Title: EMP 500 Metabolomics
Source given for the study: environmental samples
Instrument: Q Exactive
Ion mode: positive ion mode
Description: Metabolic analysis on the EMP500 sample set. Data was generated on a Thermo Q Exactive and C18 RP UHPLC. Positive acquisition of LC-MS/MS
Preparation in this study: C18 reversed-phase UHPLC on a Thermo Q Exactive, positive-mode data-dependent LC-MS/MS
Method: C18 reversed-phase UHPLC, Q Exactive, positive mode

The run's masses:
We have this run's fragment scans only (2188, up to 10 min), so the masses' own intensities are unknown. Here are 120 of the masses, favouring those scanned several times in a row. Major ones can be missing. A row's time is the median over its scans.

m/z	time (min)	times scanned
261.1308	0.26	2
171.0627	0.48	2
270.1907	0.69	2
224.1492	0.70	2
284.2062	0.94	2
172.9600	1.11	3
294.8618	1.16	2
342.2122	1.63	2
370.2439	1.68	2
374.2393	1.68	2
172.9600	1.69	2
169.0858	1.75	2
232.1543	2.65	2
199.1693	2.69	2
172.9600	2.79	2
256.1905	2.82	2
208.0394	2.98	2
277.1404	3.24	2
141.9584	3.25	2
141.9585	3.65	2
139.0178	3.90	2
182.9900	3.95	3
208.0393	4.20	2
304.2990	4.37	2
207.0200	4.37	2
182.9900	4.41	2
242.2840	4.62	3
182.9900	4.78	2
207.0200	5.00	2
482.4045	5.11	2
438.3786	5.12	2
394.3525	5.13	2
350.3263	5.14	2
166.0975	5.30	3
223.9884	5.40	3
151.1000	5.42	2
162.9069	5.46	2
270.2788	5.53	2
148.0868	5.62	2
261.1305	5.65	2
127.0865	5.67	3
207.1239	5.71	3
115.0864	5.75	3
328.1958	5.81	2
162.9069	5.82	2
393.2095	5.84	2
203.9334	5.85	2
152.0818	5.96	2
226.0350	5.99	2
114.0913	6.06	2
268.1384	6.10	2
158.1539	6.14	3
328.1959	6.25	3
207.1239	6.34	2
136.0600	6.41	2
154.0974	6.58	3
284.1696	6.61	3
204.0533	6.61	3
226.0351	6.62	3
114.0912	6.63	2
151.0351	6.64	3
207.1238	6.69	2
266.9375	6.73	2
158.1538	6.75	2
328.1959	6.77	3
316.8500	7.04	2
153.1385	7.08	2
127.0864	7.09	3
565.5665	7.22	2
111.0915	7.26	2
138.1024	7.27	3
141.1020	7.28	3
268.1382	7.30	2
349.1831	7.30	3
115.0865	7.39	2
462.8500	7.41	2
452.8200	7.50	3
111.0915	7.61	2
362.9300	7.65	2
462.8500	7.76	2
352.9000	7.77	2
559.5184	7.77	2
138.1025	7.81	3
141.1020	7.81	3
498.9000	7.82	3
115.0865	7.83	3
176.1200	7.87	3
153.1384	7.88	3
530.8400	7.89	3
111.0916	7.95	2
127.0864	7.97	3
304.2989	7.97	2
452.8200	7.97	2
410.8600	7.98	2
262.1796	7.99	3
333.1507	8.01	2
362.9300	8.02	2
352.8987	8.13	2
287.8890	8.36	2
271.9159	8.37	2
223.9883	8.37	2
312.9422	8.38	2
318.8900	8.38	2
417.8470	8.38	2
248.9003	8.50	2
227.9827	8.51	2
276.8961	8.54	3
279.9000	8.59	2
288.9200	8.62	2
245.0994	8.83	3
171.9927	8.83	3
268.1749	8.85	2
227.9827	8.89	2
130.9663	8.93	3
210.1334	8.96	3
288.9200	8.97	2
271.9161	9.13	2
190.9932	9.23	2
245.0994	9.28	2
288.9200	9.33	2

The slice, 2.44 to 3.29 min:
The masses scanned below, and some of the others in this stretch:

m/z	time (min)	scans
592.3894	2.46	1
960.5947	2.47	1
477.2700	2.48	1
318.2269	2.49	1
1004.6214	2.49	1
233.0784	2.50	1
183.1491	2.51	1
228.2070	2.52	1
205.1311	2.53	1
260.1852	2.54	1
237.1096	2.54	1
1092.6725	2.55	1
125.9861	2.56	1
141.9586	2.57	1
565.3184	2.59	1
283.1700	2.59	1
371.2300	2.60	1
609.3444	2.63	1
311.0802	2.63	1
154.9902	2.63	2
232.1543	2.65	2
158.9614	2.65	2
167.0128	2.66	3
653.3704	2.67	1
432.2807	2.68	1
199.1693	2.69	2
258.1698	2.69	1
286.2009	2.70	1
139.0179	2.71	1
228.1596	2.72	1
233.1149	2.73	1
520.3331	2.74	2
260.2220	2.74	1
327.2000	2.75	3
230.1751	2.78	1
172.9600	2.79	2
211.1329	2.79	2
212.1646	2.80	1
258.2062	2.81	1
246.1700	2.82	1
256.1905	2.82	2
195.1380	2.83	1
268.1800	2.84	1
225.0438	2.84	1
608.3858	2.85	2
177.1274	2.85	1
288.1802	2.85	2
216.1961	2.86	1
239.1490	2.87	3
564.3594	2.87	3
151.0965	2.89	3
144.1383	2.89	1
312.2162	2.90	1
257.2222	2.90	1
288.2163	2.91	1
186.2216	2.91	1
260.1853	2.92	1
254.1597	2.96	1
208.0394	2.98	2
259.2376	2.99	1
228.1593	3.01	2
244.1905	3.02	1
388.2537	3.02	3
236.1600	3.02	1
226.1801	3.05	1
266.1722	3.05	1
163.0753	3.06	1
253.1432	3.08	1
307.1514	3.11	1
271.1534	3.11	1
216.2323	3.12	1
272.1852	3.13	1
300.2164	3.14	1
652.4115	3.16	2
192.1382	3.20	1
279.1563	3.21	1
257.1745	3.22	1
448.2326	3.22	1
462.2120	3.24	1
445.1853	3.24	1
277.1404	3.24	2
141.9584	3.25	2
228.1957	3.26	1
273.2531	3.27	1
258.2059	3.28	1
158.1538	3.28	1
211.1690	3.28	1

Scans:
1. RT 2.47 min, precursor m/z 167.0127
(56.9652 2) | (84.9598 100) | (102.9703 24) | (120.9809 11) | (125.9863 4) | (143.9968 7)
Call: Reads as calcium adduct ion (CaC5H7N2O2+).

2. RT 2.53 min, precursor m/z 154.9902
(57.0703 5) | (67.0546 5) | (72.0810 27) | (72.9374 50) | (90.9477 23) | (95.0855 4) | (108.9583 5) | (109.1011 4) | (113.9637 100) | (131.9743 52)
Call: Likely inorganic or metal-containing ion.

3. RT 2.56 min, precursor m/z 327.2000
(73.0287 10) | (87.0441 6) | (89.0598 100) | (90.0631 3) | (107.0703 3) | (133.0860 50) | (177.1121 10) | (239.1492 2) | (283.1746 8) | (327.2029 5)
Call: [M+H]+ of C14H30O8, probably heptaethylene glycol, OCCOCCOCCOCCOCCOCCOCCO. Likely class: Organooxygen compounds.
Peak formulas, by exact mass:
- 73.0287 C3H5O2+
- 87.0441 C4H7O2+
- 89.0598 C4H9O2+
- 177.1121 C8H17O4+
- 283.1746 C12H27O7+
- 327.2029 C14H31O8+ (precursor)
Structure candidates for C14H30O8 [M+H]+, most likely first:
- heptaethylene glycol, OCCOCCOCCOCCOCCOCCOCCO 74%
- none of these 26%

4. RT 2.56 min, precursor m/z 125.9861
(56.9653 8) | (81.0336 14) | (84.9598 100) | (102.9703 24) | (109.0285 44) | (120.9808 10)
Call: Reads as calcium adduct ion (CaC3H4NO2+).

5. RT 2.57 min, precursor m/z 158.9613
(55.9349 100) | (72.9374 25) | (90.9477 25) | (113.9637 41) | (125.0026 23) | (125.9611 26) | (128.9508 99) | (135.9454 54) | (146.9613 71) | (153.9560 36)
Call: Likely salt cluster ion.

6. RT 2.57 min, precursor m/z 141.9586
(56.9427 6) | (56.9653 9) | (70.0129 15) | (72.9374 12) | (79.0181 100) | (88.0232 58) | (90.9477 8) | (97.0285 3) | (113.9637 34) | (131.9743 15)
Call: Likely inorganic or metal-containing ion.

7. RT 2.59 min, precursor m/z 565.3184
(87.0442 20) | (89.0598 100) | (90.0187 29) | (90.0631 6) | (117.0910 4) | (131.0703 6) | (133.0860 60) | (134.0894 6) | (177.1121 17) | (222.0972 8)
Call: By mass alone: 89.0598 C4H9O2+, 87.0442 C4H7O2+.

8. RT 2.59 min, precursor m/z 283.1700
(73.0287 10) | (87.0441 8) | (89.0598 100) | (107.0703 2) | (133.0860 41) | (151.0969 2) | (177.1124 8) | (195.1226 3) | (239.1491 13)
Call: By mass alone: 89.0598 C4H9O2+, 87.0441 C4H7O2+, 73.0287 C3H5O2+.

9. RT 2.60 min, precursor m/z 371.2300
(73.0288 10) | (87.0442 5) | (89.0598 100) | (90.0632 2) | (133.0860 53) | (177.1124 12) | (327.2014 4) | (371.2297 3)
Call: Likely Octaethylene glycol, OCCOCCOCCOCCOCCOCCOCCOCCO or a close isomer (C16H34O9, [M+H]+).
Peak formulas, by exact mass:
- 73.0288 C3H5O2+
- 87.0442 C4H7O2+
- 89.0598 C4H9O2+
- 177.1124 C8H17O4+
- 327.2014 C14H31O8+
- 371.2297 C16H35O9+ (precursor)
Structure candidates for C16H34O9 [M+H]+, most likely first:
- Octaethylene glycol, OCCOCCOCCOCCOCCOCCOCCOCCO 46%
- none of these 54%

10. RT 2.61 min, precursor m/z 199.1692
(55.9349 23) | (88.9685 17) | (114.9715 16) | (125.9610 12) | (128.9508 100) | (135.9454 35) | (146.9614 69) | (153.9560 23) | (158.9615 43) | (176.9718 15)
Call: C12H23O2+; most likely C12H22O2 as [M+H]+. No structure assigned. Much of the strong signal is not assigned to this ion.

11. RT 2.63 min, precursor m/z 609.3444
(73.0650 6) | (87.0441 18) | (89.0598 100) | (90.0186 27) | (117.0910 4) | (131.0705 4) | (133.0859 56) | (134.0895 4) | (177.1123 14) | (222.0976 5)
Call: Best ion formula, uncertain: C40H46N2NaO2+. Another ion of the same compound would help confirm this.
Peak formulas, by exact mass:
- 73.0650 C4H9O+
- 87.0441 C4H7O2+
- 117.0910 C6H13O2+

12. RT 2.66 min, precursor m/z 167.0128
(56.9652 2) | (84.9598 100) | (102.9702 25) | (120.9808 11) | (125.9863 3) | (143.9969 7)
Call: Likely inorganic or metal-containing ion.

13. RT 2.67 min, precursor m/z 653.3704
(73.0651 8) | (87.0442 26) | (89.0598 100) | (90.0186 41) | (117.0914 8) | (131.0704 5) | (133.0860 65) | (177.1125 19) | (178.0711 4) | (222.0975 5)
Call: By mass alone: 117.0914 C6H13O2+, 89.0598 C4H9O2+, 87.0442 C4H7O2+, 73.0651 C4H9O+.

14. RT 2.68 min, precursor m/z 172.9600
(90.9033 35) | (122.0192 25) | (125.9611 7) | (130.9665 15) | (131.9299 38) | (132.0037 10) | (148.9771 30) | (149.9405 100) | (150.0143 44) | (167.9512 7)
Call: Likely inorganic or metal-containing ion.

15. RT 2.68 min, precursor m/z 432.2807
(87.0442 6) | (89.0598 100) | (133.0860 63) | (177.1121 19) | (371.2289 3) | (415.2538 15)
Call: [M+NH4]+ of C18H38O10, probably Nonaethylene glycol, OCCOCCOCCOCCOCCOCCOCCOCCOCCO. Likely class: Organooxygen compounds.
Peak formulas, by exact mass:
- 87.0442 C4H7O2+
- 89.0598 C4H9O2+
- 177.1121 C8H17O4+
- 415.2538 C18H39O10+
Structure candidates for C18H38O10 [M+NH4]+, most likely first:
- Nonaethylene glycol, OCCOCCOCCOCCOCCOCCOCCOCCOCCO 88%
- none of these 12%

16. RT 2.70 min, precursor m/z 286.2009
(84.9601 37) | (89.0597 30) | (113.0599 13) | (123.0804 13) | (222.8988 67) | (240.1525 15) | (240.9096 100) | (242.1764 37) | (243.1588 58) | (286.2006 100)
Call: Best ion formula, uncertain: C15H28NO4+. This scan alone may not settle the call.

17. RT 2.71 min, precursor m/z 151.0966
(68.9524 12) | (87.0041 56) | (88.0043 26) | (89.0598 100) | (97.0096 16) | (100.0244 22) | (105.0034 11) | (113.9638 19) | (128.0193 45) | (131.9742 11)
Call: Tentatively Triethylene glycol, OCCOCCOCCO (C6H14O4, [M+H]+). Much of the strong signal is not assigned to this ion.

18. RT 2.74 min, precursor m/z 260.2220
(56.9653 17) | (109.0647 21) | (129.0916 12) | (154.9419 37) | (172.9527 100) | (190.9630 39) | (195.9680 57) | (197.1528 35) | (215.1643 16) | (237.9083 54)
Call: Best ion formula, uncertain: C14H30NO3+. Much of the strong signal is not assigned to this ion.

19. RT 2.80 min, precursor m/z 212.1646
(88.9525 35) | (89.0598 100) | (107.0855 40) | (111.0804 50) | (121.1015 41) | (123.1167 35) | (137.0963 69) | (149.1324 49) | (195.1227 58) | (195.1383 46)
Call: C12H22NO2+; most likely C12H18O2 as [M+NH4]+. No structure assigned.
Peak formulas, by exact mass:
- 107.0855 C8H11+
- 111.0804 C7H11O+
- 121.1015 C9H13+
- 123.1167 C9H15+
- 137.0963 C9H13O+
- 149.1324 C11H17+
- 195.1383 C12H19O2+

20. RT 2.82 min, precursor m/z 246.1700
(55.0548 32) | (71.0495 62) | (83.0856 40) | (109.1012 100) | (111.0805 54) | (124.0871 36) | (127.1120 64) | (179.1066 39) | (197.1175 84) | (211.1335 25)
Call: The ion is C12H24NO4+. Likely class: Keto acids and derivatives.
Peak formulas, by exact mass:
- 55.0548 C4H7+
- 71.0495 C4H7O+
- 83.0856 C6H11+
- 109.1012 C8H13+
- 111.0805 C7H11O+
- 127.1120 C8H15O+
- 179.1066 C11H15O2+
- 197.1175 C11H17O3+
- 211.1335 C12H19O3+

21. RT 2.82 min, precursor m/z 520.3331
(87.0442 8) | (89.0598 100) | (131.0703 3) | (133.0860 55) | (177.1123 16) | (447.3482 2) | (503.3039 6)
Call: Putatively undecaethylene glycol (C22H46O12, [M+NH4]+): OCCOCCOCCOCCOCCOCCOCCOCCOCCOCCOCCO. (Organooxygen compounds).
Peak formulas, by exact mass:
- 87.0442 C4H7O2+
- 89.0598 C4H9O2+
- 131.0703 C6H11O3+
- 177.1123 C8H17O4+
- 503.3039 C22H47O12+

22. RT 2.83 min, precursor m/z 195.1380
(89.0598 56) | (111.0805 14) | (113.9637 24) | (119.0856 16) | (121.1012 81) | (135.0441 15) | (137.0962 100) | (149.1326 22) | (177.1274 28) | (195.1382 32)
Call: Elutes with scan 19, and the two masses fit one molecule, C12H18O2, as [M+NH4]+ there and [M+H]+ here. So this ion is probably C12H19O2+.
Peak formulas, by exact mass:
- 111.0805 C7H11O+
- 119.0856 C9H11+
- 121.1012 C9H13+
- 137.0962 C9H13O+
- 149.1326 C11H17+
- 177.1274 C12H17O+
- 195.1382 C12H19O2+ (precursor)

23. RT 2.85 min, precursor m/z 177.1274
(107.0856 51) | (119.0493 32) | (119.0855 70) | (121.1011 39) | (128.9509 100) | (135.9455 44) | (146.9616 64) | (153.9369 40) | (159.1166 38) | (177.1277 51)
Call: Best ion formula, uncertain: C12H17O+. Much of the strong signal is not assigned to this ion.

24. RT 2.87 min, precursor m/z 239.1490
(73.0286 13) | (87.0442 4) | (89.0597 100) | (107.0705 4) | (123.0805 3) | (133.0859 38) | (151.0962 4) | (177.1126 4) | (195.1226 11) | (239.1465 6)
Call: The ion is C10H23O6+. Likely class: Organooxygen compounds.
Peak formulas, by exact mass:
- 73.0286 C3H5O2+
- 89.0597 C4H9O2+
- 195.1226 C8H19O5+
- 239.1465 C10H23O6+ (precursor)

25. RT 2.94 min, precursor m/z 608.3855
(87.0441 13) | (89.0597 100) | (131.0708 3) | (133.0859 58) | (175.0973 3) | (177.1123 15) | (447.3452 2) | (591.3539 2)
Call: Level 3: C26H54O14 | [M+NH4]+ | HO-PEG13-OH or isomer | OCCOCCOCCOCCOCCOCCOCCOCCOCCOCCOCCOCCOCCO.
Peak formulas, by exact mass:
- 87.0441 C4H7O2+
- 89.0597 C4H9O2+
- 177.1123 C8H17O4+

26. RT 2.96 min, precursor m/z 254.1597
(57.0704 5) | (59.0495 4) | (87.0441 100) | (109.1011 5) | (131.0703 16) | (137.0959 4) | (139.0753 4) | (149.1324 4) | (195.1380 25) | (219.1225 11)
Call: C10H24NO6+; most likely C10H20O6 as [M+NH4]+. No structure assigned.
Peak formulas, by exact mass:
- 57.0704 C4H9+
- 87.0441 C4H7O2+
- 109.1011 C8H13+
- 131.0703 C6H11O3+
- 137.0959 C9H13O+
- 219.1225 C10H19O5+
Structure candidates for C10H20O6 [M+NH4]+, most likely first:
- O=CCOCCOCCOCCOCCO 7%
- 2-[2-[2-(2-hydroxyethoxy)ethoxy]ethoxy]ethyl acetate, CC(=O)OCCOCCOCCOCCO (in silico) 3%
- none of these 90%

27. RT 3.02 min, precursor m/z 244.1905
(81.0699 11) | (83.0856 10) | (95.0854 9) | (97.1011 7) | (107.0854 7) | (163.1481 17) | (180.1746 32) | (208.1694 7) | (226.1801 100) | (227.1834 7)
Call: C13H26NO3+; most likely C13H25NO3 as [M+H]+. No structure assigned. Likely class: Fatty Acyls.
Peak formulas, by exact mass:
- 81.0699 C6H9+
- 83.0856 C6H11+
- 95.0854 C7H11+
- 97.1011 C7H13+
- 107.0854 C8H11+
- 163.1481 C12H19+
- 180.1746 C12H22N+
- 208.1694 C13H22NO+
- 226.1801 C13H24NO2+
Structure candidates for C13H25NO3 [M+H]+, most likely first:
- 13-amino-13-oxotridecanoic acid, NC(=O)CCCCCCCCCCCC(=O)O (in silico) 21%
- none of these 79%

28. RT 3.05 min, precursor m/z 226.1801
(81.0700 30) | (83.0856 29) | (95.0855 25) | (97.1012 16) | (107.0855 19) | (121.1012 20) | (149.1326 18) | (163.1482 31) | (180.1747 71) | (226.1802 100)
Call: Comes out with scan 27, and together they fit one molecule, C13H25NO3, as [M+H]+ there and [M+H-H2O]+ here. The ion is then C13H24NO2+.
Peak formulas, by exact mass:
- 81.0700 C6H9+
- 83.0856 C6H11+
- 95.0855 C7H11+
- 97.1012 C7H13+
- 107.0855 C8H11+
- 121.1012 C9H13+
- 163.1482 C12H19+
- 180.1747 C12H22N+
- 226.1802 C13H24NO2+ (precursor)

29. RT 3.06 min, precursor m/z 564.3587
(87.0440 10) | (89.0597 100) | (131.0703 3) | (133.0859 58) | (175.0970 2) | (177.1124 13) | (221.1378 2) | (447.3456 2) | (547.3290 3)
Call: C24H50O13, seen as [M+NH4]+. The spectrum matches dodecaethylene glycol, OCCOCCOCCOCCOCCOCCOCCOCCOCCOCCOCCOCCO (MSI level 2). Compound class: Organooxygen compounds.
Peak formulas, by exact mass:
- 87.0440 C4H7O2+
- 89.0597 C4H9O2+
- 131.0703 C6H11O3+
- 175.0970 C8H15O4+
- 177.1124 C8H17O4+
- 221.1378 C10H21O5+

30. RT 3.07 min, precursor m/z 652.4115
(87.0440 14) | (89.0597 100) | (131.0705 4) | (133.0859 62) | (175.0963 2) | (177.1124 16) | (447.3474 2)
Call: Formula C28H58O15, ion [M+NH4]+. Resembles HO-PEG14-OH (OCCOCCOCCOCCOCCOCCOCCOCCOCCOCCOCCOCCOCCOCCO) but not peak for peak; possibly an isomer.
Peak formulas, by exact mass:
- 87.0440 C4H7O2+
- 89.0597 C4H9O2+
- 131.0705 C6H11O3+
- 175.0963 C8H15O4+
- 177.1124 C8H17O4+

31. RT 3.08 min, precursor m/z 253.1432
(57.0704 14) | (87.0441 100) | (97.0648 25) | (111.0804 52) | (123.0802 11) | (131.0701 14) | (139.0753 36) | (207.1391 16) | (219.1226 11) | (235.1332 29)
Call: The ion is C14H21O4+.
Peak formulas, by exact mass:
- 57.0704 C4H9+
- 87.0441 C4H7O2+
- 97.0648 C6H9O+
- 111.0804 C7H11O+
- 123.0802 C8H11O+
- 131.0701 C6H11O3+
- 139.0753 C8H11O2+
- 207.1391 C13H19O2+
- 235.1332 C14H19O3+

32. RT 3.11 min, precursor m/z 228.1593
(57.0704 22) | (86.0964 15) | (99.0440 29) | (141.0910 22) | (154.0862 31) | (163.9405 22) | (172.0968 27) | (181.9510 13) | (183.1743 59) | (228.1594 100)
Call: The ion is C12H22NO3+. This scan alone may not settle the call.
Peak formulas, by exact mass:
- 57.0704 C4H9+
- 86.0964 C5H12N+
- 99.0440 C5H7O2+
- 141.0910 C8H13O2+
- 154.0862 C8H12NO2+
- 172.0968 C8H14NO3+
- 228.1594 C12H22NO3+ (precursor)

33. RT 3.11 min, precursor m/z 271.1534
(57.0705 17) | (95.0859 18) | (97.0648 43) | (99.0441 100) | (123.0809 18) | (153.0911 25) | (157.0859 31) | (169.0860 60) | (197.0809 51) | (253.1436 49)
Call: The ion is C14H23O5+.
Peak formulas, by exact mass:
- 57.0705 C4H9+
- 95.0859 C7H11+
- 97.0648 C6H9O+
- 99.0441 C5H7O2+
- 123.0809 C8H11O+
- 153.0911 C9H13O2+
- 157.0859 C8H13O3+
- 169.0860 C9H13O3+
- 197.0809 C10H13O4+
- 253.1436 C14H21O4+

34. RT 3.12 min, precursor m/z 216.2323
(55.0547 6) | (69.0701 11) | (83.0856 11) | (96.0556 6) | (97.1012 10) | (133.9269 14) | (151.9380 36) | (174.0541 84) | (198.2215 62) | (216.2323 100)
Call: C13H30NO+; most likely C13H29NO as [M+H]+. No structure assigned.

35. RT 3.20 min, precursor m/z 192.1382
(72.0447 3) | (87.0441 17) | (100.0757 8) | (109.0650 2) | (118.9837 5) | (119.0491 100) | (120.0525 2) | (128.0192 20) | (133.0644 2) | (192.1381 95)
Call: The ion is C12H18NO+. Likely class: Benzene and substituted derivatives.
Peak formulas, by exact mass:
- 100.0757 C5H10NO+
- 119.0491 C8H7O+
- 192.1381 C12H18NO+ (precursor)

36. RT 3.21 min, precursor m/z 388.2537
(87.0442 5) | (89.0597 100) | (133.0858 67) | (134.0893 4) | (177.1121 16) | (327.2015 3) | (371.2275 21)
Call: Octaethylene glycol, OCCOCCOCCOCCOCCOCCOCCOCCO; C16H34O9, [M+NH4]+. No standard was run. Likely class: Organooxygen compounds.
Peak formulas, by exact mass:
- 87.0442 C4H7O2+
- 89.0597 C4H9O2+
- 177.1121 C8H17O4+
- 371.2275 C16H35O9+
Structure candidates for C16H34O9 [M+NH4]+, most likely first:
- Octaethylene glycol, OCCOCCOCCOCCOCCOCCOCCOCCO 90%
- none of these 10%

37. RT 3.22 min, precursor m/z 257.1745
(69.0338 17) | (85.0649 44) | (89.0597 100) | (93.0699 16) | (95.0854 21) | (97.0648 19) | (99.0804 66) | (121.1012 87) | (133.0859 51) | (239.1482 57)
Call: C14H25O4+; most likely C14H24O4 as [M+H]+. No structure assigned.
Peak formulas, by exact mass:
- 69.0338 C4H5O+
- 85.0649 C5H9O+
- 93.0699 C7H9+
- 95.0854 C7H11+
- 97.0648 C6H9O+
- 99.0804 C6H11O+
- 121.1012 C9H13+

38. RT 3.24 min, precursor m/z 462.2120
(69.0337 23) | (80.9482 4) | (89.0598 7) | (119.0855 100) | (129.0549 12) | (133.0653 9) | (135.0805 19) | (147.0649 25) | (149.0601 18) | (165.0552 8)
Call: C24H32NO8+; most likely C24H28O8 as [M+NH4]+. No structure assigned.
Peak formulas, by exact mass:
- 69.0337 C4H5O+
- 89.0598 C4H9O2+
- 119.0855 C9H11+
- 129.0549 C6H9O3+
- 133.0653 C9H9O+
- 135.0805 C9H11O+
- 147.0649 C6H11O4+
- 149.0601 C9H9O2+
- 165.0552 C9H9O3+

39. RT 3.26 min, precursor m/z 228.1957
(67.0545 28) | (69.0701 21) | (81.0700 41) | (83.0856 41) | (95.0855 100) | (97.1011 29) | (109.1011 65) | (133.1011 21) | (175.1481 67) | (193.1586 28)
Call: The ion is C13H26NO2+. Likely class: Fatty Acyls.
Peak formulas, by exact mass:
- 67.0545 C5H7+
- 69.0701 C5H9+
- 81.0700 C6H9+
- 83.0856 C6H11+
- 95.0855 C7H11+
- 97.1011 C7H13+
- 109.1011 C8H13+
- 175.1481 C13H19+
- 193.1586 C13H21O+

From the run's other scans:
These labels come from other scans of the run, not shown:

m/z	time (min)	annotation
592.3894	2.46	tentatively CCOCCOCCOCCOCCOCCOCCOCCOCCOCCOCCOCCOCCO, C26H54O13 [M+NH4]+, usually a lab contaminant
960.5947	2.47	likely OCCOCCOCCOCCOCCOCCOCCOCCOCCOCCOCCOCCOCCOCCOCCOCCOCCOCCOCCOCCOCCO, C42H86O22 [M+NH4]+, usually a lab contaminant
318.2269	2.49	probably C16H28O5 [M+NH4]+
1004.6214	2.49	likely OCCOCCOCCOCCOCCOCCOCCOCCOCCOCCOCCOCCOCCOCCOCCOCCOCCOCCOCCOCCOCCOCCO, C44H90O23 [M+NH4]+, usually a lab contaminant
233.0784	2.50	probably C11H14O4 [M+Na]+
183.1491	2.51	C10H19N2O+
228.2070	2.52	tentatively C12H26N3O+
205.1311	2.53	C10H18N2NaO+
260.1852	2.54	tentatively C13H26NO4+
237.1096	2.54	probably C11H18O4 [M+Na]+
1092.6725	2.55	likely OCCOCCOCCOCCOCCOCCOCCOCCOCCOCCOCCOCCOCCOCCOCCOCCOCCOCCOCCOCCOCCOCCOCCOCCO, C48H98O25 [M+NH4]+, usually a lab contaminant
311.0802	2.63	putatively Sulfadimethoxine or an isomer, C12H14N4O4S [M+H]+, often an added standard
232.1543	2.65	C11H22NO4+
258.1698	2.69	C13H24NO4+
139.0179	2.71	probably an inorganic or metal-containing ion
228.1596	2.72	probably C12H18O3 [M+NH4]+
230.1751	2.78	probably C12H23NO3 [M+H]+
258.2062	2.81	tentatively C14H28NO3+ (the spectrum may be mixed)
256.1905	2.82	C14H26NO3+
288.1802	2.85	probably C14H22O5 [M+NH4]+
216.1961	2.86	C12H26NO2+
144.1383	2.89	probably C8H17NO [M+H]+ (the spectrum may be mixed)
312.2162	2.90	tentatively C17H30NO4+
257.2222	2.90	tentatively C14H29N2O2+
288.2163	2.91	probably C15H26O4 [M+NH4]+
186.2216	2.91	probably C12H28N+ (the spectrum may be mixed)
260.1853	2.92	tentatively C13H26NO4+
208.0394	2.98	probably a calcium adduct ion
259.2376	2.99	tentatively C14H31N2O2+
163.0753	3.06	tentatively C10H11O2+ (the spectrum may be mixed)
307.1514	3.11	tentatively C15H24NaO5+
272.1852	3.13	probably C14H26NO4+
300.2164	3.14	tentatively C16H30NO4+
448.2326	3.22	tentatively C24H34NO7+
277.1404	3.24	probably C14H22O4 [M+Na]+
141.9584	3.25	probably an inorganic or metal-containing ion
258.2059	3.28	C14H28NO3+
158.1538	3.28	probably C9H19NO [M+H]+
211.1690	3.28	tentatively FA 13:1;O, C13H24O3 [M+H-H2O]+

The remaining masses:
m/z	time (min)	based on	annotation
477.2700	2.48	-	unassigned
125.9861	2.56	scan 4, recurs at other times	probably a calcium adduct ion (perhaps background, or a peak's tail)
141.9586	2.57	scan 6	probably an inorganic or metal-containing ion
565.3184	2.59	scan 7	unassigned
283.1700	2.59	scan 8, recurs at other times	unassigned (perhaps background, or a peak's tail)
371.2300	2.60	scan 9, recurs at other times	likely Octaethylene glycol or an isomer, C16H34O9 [M+H]+, usually a lab contaminant (perhaps background, or a peak's tail)
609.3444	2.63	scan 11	tentatively C40H46N2NaO2+
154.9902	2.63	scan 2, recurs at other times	probably an inorganic or metal-containing ion (perhaps background, or a peak's tail)
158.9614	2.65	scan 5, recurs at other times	probably a salt cluster ion (perhaps background, or a peak's tail)
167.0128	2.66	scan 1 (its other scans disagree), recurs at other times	probably a calcium adduct ion (perhaps background, or a peak's tail)
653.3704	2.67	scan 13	unassigned
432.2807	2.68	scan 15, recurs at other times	likely Nonaethylene glycol, C18H38O10 [M+NH4]+, usually a lab contaminant (perhaps background, or a peak's tail)
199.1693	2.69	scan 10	probably C12H22O2 [M+H]+ (the spectrum may be mixed)
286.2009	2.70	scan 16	tentatively C15H28NO4+
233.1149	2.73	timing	probably [M+Na]+ of the molecule that gives 228.1596 (C12H18O3)
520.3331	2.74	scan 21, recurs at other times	putatively undecaethylene glycol, C22H46O12 [M+NH4]+, usually a lab contaminant (perhaps background, or a peak's tail)
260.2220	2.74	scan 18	tentatively C14H30NO3+ (the spectrum may be mixed)
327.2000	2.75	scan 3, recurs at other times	likely heptaethylene glycol, C14H30O8 [M+H]+, usually a lab contaminant (perhaps background, or a peak's tail)
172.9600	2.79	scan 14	probably an inorganic or metal-containing ion
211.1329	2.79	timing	probably [M+H]+ of the molecule that gives 228.1596 (C12H18O3)
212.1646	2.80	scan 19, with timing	probably [M+H-H2O]+ of the molecule that gives 230.1751 (C12H23NO3)
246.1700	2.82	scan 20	C12H24NO4+
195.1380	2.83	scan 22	C12H19O2+
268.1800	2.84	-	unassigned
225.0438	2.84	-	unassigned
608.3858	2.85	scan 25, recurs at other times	tentatively HO-PEG13-OH or an isomer, C26H54O14 [M+NH4]+, usually a lab contaminant (perhaps background, or a peak's tail)
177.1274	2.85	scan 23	tentatively C12H17O+ (the spectrum may be mixed)
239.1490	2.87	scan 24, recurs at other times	C10H23O6+ (perhaps background, or a peak's tail)
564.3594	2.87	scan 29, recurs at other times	putatively dodecaethylene glycol, C24H50O13 [M+NH4]+, usually a lab contaminant (perhaps background, or a peak's tail)
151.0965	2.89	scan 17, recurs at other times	tentatively Triethylene glycol, C6H14O4 [M+H]+ (the spectrum may be mixed), usually a lab contaminant (perhaps background, or a peak's tail)
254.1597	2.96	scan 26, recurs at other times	probably C10H20O6 [M+NH4]+ (perhaps background, or a peak's tail)
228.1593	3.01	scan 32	probably C12H22NO3+
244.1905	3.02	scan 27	probably C13H25NO3 [M+H]+
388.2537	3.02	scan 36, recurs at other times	Octaethylene glycol, C16H34O9 [M+NH4]+, usually a lab contaminant (perhaps background, or a peak's tail)
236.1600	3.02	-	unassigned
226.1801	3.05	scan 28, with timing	probably [M+H-H2O]+ of the molecule that gives 244.1905 (C13H25NO3)
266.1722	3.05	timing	probably [M+Na]+ of the molecule that gives 244.1905 (C13H25NO3)
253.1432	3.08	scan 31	C14H21O4+
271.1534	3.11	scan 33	C14H23O5+
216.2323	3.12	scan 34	probably C13H29NO [M+H]+
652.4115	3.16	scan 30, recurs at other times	tentatively HO-PEG14-OH or an isomer, C28H58O15 [M+NH4]+, usually a lab contaminant (perhaps background, or a peak's tail)
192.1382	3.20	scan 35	C12H18NO+
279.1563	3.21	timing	probably [M+Na]+ of the molecule that gives 257.1745 (C14H24O4)
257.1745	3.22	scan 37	probably C14H24O4 [M+H]+
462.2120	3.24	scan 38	probably C24H28O8 [M+NH4]+
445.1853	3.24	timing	probably [M+H]+ of the molecule that gives 462.2120 (C24H28O8)
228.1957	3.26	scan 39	C13H26NO2+
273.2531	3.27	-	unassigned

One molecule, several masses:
- At 2.72 min, 3 masses probably come from one molecule, C12H18O3: 228.1596 [M+NH4]+, 211.1329 [M+H]+ and 233.1149 [M+Na]+.
- At 2.78 min, 2 masses probably come from one molecule, C12H23NO3: 230.1751 [M+H]+ and 212.1646 [M+H-H2O]+.
- At 3.02 min, 3 masses probably come from one molecule, C13H25NO3: 244.1905 [M+H]+, 266.1722 [M+Na]+ and 226.1801 [M+H-H2O]+.
- At 3.22 min, 2 masses probably come from one molecule, C14H24O4: 257.1745 [M+H]+ and 279.1563 [M+Na]+.
- At 3.24 min, 2 masses probably come from one molecule, C24H28O8: 462.2120 [M+NH4]+ and 445.1853 [M+H]+.